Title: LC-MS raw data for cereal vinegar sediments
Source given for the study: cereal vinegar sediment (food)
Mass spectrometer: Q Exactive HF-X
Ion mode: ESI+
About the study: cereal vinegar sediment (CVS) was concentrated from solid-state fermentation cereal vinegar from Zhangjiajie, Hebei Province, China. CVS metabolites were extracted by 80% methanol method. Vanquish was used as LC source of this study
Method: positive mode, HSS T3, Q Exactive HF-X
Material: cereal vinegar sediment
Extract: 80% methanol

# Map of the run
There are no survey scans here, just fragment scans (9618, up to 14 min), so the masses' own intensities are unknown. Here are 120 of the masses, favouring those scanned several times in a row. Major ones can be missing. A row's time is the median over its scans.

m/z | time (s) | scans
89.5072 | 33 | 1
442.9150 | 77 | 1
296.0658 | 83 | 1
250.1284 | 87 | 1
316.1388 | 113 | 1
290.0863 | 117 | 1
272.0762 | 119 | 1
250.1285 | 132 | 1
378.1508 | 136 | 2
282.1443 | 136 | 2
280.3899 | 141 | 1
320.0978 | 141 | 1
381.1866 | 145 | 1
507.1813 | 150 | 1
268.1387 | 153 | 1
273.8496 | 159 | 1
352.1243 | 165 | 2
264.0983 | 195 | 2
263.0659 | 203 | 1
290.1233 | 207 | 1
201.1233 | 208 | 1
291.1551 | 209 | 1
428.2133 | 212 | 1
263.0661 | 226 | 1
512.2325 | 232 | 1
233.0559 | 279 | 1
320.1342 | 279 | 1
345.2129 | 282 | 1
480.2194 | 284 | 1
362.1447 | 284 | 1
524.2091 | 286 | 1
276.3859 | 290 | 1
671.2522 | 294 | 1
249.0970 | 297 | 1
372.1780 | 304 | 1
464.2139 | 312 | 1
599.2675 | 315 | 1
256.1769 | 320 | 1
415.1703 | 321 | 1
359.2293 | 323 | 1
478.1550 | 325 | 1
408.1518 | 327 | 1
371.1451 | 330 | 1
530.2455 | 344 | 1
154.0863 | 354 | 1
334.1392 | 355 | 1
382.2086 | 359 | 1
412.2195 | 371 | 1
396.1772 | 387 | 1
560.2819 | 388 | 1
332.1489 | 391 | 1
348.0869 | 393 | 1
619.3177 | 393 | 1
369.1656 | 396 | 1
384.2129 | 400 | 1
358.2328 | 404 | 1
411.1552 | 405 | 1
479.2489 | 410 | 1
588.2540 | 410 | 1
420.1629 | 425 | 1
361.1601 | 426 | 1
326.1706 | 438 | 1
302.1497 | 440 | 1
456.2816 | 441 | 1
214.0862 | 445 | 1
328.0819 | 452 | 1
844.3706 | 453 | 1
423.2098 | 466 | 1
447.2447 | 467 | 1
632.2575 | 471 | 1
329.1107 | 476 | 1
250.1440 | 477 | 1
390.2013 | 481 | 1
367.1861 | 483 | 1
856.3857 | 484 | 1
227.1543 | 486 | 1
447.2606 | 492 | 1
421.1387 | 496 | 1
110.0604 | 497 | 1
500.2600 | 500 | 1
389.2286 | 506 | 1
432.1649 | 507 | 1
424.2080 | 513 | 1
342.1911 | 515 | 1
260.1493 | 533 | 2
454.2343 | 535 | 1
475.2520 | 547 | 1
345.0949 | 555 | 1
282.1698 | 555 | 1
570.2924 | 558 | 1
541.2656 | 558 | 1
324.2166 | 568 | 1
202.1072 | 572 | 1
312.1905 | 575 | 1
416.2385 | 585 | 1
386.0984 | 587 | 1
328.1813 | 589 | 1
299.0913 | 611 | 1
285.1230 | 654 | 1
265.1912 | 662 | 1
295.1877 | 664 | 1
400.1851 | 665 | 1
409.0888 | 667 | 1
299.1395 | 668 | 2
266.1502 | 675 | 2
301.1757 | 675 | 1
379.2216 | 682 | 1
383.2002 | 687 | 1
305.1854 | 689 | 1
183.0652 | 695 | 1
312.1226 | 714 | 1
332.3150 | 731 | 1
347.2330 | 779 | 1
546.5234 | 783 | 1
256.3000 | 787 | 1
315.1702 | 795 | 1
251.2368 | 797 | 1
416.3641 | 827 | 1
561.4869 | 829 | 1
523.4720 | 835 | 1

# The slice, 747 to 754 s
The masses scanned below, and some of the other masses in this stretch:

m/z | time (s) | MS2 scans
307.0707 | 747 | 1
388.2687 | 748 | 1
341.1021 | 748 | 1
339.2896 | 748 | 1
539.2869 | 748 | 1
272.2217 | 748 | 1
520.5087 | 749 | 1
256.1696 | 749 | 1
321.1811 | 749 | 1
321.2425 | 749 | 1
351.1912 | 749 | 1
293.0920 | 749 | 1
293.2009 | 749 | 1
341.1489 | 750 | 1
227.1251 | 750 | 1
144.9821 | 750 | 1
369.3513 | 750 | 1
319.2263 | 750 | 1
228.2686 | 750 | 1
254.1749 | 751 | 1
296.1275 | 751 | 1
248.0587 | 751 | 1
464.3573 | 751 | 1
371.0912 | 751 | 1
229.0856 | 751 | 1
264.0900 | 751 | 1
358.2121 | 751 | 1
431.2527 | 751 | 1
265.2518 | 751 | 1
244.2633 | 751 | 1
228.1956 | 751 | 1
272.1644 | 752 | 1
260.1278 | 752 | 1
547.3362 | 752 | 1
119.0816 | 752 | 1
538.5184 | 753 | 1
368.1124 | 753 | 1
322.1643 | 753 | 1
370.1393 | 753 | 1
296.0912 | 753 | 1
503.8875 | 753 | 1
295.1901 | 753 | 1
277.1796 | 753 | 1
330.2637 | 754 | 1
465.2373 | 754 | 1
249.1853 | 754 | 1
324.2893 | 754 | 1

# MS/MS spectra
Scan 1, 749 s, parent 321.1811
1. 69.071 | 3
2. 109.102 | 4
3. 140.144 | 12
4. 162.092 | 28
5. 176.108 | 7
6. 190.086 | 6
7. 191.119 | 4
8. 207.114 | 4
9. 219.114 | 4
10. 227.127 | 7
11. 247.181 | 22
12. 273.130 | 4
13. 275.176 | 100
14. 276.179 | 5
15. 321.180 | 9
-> The ion is C17H25N2O4+. (p = 0.99).
Annotated peaks:
321.180 precursor
275.176 C16H23N2O2+ loss of CH2O2
247.181 C15H23N2O+ loss of C2H2O3
219.114 C12H15N2O2+
207.114 C11H15N2O2+
176.108 C11H14NO+
162.092 C10H12NO+
140.144 C9H18N+

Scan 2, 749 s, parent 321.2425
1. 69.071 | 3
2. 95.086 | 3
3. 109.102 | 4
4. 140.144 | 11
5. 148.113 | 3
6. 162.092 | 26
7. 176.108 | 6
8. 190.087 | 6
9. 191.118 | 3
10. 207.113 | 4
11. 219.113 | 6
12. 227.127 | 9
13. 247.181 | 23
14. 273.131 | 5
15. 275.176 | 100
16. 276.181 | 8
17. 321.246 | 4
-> Ion formula probably C20H33O3+. Much of the strong signal is not assigned to this ion.

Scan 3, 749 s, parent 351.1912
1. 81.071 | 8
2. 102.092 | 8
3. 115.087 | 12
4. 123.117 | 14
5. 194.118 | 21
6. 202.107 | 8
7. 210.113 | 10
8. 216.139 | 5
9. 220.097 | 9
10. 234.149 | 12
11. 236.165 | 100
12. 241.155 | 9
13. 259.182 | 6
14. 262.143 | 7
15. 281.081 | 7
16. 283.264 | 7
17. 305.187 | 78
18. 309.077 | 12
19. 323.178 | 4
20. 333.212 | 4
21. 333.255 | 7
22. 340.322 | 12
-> C18H27N2O5+; most likely C18H26N2O5 as [M+H]+. No structure assigned. (p = 0.89).
Structure candidates for C18H26N2O5 [M+H]+, most likely first:
disofenin, CC(C)c1cccc(C(C)C)c1NC(=O)CN(CC(=O)O)CC(=O)O 38%
none of these 62%
Annotated peaks:
305.187 C17H25N2O3+ loss of CH2O2
259.182 C16H23N2O+ loss of C2H4O4
241.155 C12H21N2O3+
236.165 C14H22NO2+
234.149 C14H20NO2+
216.139 C14H18NO+
210.113 C11H16NO3+
194.118 C11H16NO2+
123.117 C9H15+
115.087 C5H11N2O+
102.092 C5H12NO+
81.071 C6H9+

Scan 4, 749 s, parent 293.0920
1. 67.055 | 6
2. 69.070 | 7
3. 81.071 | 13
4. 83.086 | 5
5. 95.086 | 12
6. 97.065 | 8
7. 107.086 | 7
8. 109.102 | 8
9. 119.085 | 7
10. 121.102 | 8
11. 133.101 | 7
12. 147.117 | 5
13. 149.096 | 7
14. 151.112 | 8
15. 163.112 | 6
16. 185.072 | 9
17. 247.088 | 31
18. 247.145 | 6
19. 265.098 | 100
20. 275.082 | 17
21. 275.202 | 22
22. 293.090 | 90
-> C17H13N2O3+; most likely C17H12N2O3 as [M+H]+. No structure assigned. (p = 0.85).
Annotated peaks:
275.082 C17H11N2O2+ loss of H2O
265.098 C16H13N2O2+ loss of CO
247.088 C16H11N2O+ loss of CH2O2
185.072 C11H9N2O+
67.055 C5H7+

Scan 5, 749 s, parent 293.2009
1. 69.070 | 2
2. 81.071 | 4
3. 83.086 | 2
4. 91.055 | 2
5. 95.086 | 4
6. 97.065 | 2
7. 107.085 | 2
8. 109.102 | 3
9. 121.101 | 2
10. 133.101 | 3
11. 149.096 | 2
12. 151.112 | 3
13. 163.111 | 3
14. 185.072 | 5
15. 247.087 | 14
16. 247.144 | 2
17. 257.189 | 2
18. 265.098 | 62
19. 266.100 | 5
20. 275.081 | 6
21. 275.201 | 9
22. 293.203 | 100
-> Fragments with one fitting formula: 95.086 C7H11+, 81.071 C6H9+.

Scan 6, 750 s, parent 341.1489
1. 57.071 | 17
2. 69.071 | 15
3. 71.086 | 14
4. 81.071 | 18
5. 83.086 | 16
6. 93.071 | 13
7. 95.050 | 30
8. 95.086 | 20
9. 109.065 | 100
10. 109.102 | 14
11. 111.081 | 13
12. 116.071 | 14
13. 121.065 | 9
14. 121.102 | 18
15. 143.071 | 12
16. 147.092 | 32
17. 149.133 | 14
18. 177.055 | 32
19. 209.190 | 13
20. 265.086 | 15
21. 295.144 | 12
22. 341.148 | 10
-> Precursor loses CH2O2 to 295.144. Formula candidates: C19H21N2O4+, score 0.87. If right, neutral C19H20N2O4, [M+H]+. Under C19H21N2O4+: fragments: 295.144 C18H19N2O2+, 177.055 C10H9O3+, 149.133 C11H17+, 147.092 C9H11N2+, 143.071 C7H11O3+, 121.102 C9H13+, 121.065 C8H9O+, 116.071 C5H10NO2+, 111.081 C7H11O+, 109.102 C8H13+, 109.065 C7H9O+, 95.086 C7H11+, 95.050 C6H7O+, 93.071 C7H9+, 83.086 C6H11+, 81.071 C6H9+, 71.086 C5H11+, 69.071 C5H9+, 57.071 C4H9+.

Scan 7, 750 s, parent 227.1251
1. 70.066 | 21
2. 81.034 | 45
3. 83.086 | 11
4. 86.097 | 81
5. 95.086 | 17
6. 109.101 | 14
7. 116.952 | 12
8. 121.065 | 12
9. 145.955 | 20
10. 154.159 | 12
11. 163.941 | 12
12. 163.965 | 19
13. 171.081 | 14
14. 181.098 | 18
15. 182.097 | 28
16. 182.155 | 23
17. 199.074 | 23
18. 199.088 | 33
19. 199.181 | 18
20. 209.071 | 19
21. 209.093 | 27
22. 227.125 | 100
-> Fragments with one fitting formula: 83.086 C6H11+.

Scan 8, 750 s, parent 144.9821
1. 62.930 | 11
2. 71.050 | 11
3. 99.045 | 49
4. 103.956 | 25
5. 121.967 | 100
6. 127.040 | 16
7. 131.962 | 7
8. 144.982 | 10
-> Reads as inorganic or metal-containing ion. A better scan would help confirm this. (p = 0.78)

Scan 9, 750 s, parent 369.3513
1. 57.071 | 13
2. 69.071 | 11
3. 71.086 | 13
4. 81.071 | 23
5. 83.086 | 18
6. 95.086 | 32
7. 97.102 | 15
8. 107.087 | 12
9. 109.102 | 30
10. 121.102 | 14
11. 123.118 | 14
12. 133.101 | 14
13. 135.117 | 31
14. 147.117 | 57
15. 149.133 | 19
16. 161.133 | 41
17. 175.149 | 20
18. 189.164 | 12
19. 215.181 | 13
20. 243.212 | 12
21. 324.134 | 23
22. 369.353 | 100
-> The ion is C27H45+. (p = 1.00).
Annotated peaks:
369.353 precursor
243.212 C18H27+
215.181 C16H23+
189.164 C14H21+
175.149 C13H19+
161.133 C12H17+
149.133 C11H17+
147.117 C11H15+
135.117 C10H15+
133.101 C10H13+
123.118 C9H15+
121.102 C9H13+
109.102 C8H13+
107.087 C8H11+
97.102 C7H13+
95.086 C7H11+
83.086 C6H11+
81.071 C6H9+
71.086 C5H11+
69.071 C5H9+
57.071 C4H9+

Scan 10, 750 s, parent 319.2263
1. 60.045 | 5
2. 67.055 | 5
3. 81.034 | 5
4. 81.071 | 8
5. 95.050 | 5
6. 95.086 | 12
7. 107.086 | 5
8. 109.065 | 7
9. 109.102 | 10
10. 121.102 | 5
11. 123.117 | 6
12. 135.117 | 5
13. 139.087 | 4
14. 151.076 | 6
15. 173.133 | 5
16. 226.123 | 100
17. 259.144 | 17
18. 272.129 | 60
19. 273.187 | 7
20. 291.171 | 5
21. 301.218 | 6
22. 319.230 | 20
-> Ion formula probably C20H31O3+. Much of the strong signal is not assigned to this ion.

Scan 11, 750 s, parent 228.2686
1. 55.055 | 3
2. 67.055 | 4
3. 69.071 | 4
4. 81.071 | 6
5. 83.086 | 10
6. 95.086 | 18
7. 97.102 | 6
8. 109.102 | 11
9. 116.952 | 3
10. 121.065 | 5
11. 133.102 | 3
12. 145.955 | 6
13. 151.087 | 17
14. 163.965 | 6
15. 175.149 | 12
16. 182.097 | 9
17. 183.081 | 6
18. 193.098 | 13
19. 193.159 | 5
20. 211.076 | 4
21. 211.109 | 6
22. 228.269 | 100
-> Ion formula probably C15H34N+. A better scan would help confirm this.

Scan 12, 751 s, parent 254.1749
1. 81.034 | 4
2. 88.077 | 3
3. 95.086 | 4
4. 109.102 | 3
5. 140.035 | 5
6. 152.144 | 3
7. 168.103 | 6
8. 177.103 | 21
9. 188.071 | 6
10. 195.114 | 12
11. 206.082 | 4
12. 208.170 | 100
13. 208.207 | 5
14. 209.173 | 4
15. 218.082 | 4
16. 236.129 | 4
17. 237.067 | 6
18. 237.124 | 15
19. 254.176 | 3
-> The ion is C14H24NO3+. (p = 1.00).
Annotated peaks:
254.176 precursor
208.170 C13H22NO+ loss of CH2O2
168.103 C9H14NO2+ loss of C5H10O
140.035 C6H6NO3+
81.034 C5H5O+

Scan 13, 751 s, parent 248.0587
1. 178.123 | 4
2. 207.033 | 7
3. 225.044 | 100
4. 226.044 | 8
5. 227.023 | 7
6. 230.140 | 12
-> Reads as siloxane background ion. (p = 0.95)

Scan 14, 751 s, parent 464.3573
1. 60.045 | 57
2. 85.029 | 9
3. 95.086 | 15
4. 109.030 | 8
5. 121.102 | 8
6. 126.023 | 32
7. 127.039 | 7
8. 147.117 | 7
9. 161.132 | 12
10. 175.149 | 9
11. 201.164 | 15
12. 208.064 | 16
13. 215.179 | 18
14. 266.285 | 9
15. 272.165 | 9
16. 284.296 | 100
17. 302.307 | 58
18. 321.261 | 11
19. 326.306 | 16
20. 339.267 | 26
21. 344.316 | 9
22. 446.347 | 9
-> Ion formula probably C24H50NO7+. The call may need more than this one scan. (p = 0.55).
Annotated peaks:
326.306 C20H40NO2+
302.307 C18H40NO2+
284.296 C18H38NO+
266.285 C18H36N+
201.164 C15H21+
175.149 C13H19+
161.132 C12H17+
147.117 C11H15+
127.039 C6H7O3+
121.102 C9H13+
109.030 C6H5O2+
95.086 C7H11+
85.029 C4H5O2+

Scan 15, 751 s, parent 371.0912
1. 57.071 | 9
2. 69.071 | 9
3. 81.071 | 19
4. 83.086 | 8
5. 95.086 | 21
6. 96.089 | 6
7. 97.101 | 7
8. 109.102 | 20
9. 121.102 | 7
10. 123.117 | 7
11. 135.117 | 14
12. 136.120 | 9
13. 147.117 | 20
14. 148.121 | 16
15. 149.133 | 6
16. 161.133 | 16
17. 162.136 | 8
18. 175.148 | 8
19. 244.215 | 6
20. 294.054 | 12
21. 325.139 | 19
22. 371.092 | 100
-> Fragments with one fitting formula: 161.133 C12H17+, 149.133 C11H17+, 147.117 C11H15+, 135.117 C10H15+, 123.117 C9H15+, 121.102 C9H13+, 109.102 C8H13+, 97.101 C7H13+, 95.086 C7H11+, 83.086 C6H11+, 81.071 C6H9+, 69.071 C5H9+, 57.071 C4H9+. Formula candidates: C15H19N2O7S+, score 0.12.

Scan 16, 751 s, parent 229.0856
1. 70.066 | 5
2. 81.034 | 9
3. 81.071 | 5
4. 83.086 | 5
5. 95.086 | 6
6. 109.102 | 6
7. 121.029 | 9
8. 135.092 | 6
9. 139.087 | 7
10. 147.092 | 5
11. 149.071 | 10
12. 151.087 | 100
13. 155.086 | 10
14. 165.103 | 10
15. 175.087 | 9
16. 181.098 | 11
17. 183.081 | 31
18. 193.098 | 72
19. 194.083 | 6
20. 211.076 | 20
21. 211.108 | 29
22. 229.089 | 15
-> Ion formula probably C14H13O3+.

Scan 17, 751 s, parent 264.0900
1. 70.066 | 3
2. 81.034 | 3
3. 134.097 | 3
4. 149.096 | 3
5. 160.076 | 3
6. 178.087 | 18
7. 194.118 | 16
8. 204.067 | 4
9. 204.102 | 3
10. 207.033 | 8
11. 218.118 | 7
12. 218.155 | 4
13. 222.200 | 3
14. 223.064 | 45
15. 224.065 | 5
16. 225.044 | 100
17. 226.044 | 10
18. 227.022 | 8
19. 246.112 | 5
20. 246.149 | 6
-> Reads as siloxane background ion. (p = 0.95)

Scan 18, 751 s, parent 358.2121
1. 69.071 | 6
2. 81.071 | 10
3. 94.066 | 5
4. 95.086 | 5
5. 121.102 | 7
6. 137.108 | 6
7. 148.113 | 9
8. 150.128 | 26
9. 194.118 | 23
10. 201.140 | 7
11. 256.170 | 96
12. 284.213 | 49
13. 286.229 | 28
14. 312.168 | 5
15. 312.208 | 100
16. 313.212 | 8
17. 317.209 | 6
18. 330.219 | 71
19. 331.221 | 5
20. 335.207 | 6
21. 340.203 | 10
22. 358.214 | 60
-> Level 4: C20H27N3O3 | [M+H]+.
Annotated peaks:
358.214 precursor
340.203 C20H26N3O2+ loss of H2O
330.219 C19H28N3O2+ loss of CO
312.208 C19H26N3O+ loss of CH2O2
286.229 C18H28N3+ loss of C2O3
284.213 C18H26N3+ loss of C2H2O3
256.170 C17H22NO+
201.140 C13H17N2+
194.118 C11H16NO2+
150.128 C10H16N+
148.113 C10H14N+
137.108 C8H13N2+
121.102 C9H13+
95.086 C7H11+
94.066 C6H8N+
81.071 C6H9+
69.071 C5H9+

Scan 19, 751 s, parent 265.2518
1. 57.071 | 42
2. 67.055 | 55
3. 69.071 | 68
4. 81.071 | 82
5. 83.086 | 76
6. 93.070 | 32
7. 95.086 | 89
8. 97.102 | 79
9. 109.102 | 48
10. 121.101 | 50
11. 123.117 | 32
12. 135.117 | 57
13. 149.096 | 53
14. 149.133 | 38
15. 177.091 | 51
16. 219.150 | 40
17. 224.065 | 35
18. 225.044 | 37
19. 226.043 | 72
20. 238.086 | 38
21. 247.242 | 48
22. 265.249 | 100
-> C18H33O+; most likely C18H34O2 as [M+H-H2O]+. No structure assigned. (p = 0.88).
Annotated peaks:
149.133 C11H17+
135.117 C10H15+
123.117 C9H15+
121.101 C9H13+
109.102 C8H13+
97.102 C7H13+
95.086 C7H11+
93.070 C7H9+
83.086 C6H11+
81.071 C6H9+
69.071 C5H9+
67.055 C5H7+
57.071 C4H9+

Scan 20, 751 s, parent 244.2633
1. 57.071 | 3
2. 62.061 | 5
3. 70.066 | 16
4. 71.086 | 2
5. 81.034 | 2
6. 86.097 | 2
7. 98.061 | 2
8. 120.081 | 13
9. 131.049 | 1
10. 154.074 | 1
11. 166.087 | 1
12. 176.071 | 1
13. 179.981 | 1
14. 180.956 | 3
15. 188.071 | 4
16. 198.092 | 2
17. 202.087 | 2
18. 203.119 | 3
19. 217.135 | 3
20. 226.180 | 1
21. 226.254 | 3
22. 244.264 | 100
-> C15H34NO+; most likely C15H33NO as [M+H]+. No structure assigned.

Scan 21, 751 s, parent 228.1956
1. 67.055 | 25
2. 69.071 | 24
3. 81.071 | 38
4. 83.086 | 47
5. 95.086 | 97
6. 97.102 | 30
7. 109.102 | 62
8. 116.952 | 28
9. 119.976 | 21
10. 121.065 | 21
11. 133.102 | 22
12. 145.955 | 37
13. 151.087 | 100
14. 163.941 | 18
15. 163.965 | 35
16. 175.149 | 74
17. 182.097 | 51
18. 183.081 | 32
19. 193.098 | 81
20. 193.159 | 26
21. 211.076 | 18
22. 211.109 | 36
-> The ion is C13H26NO2+.

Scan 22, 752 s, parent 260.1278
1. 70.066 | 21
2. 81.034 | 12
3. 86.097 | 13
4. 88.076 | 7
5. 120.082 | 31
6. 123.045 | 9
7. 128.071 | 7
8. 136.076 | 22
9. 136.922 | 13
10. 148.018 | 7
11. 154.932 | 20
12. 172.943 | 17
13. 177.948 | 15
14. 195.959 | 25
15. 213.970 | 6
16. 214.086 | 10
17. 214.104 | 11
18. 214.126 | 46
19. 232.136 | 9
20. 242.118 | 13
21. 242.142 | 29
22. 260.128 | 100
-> The ion is C15H18NO3+. A better scan would help confirm this.

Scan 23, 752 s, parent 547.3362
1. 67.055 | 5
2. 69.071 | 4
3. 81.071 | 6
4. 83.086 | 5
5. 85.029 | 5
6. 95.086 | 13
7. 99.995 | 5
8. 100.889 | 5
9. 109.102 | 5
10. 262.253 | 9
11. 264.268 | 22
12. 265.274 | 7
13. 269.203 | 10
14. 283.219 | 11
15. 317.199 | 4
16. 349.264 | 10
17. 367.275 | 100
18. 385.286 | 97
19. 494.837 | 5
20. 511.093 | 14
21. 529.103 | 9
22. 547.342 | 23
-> Precursor loses C6H10O5 to 385.286, C6H12O6 to 367.275. Fragments with one fitting formula: 109.102 C8H13+, 95.086 C7H11+, 85.029 C4H5O2+, 83.086 C6H11+, 81.071 C6H9+.

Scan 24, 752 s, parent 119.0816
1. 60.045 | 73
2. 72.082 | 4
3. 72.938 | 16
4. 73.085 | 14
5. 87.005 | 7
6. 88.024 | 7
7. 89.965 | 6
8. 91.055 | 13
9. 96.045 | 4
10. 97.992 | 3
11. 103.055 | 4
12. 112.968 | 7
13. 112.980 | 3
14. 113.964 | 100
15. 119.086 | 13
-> Ion formula probably C4H11N2O2+. The call may need more than this one scan. Much of the strong signal is not assigned to this ion.

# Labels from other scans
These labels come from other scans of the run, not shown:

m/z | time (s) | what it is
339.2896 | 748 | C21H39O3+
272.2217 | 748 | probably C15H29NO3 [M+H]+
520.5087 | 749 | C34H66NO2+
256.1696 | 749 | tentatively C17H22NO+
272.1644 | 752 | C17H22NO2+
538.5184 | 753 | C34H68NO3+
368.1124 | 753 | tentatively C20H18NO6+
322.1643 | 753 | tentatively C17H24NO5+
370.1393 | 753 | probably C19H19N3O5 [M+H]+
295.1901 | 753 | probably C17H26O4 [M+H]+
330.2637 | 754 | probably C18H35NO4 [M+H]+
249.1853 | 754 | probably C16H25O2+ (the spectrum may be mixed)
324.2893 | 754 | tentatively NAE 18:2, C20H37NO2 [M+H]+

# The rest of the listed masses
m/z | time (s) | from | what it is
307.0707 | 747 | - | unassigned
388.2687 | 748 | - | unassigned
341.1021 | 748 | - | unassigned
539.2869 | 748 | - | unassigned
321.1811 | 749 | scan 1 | C17H25N2O4+
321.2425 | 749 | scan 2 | tentatively C20H33O3+ (the spectrum may be mixed)
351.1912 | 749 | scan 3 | probably C18H26N2O5 [M+H]+
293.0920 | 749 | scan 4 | probably C17H12N2O3 [M+H]+
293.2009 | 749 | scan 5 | unassigned
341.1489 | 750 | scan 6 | unassigned
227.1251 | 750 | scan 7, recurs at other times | unassigned (perhaps background, or a peak's tail)
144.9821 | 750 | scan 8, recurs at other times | probably an inorganic or metal-containing ion (perhaps background, or a peak's tail)
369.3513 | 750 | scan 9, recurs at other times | C27H45+ (perhaps background, or a peak's tail)
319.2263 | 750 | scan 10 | tentatively C20H31O3+ (the spectrum may be mixed)
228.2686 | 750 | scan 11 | tentatively C15H34N+
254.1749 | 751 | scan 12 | C14H24NO3+
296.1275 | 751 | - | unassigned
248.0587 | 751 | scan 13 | probably a siloxane background ion
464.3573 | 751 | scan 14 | tentatively C24H50NO7+
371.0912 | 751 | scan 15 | unassigned
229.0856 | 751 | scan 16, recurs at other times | tentatively C14H13O3+ (perhaps background, or a peak's tail)
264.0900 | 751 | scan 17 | probably a siloxane background ion
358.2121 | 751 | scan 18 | probably C20H27N3O3 [M+H]+
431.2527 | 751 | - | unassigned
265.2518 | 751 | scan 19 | probably C18H34O2 [M+H-H2O]+
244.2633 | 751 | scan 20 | probably C15H33NO [M+H]+
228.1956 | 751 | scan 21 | probably C13H26NO2+
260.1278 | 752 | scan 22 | probably C15H18NO3+
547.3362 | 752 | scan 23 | unassigned
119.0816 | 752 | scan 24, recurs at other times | tentatively C4H11N2O2+ (the spectrum may be mixed) (perhaps background, or a peak's tail)
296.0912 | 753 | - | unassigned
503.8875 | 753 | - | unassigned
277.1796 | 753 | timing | probably [M+H-H2O]+ of the molecule that gives 295.1901 (C17H26O4)
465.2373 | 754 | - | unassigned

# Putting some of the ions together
- At 753 s, 2 masses probably come from one molecule, C17H26O4: 295.1901 [M+H]+ and 277.1796 [M+H-H2O]+.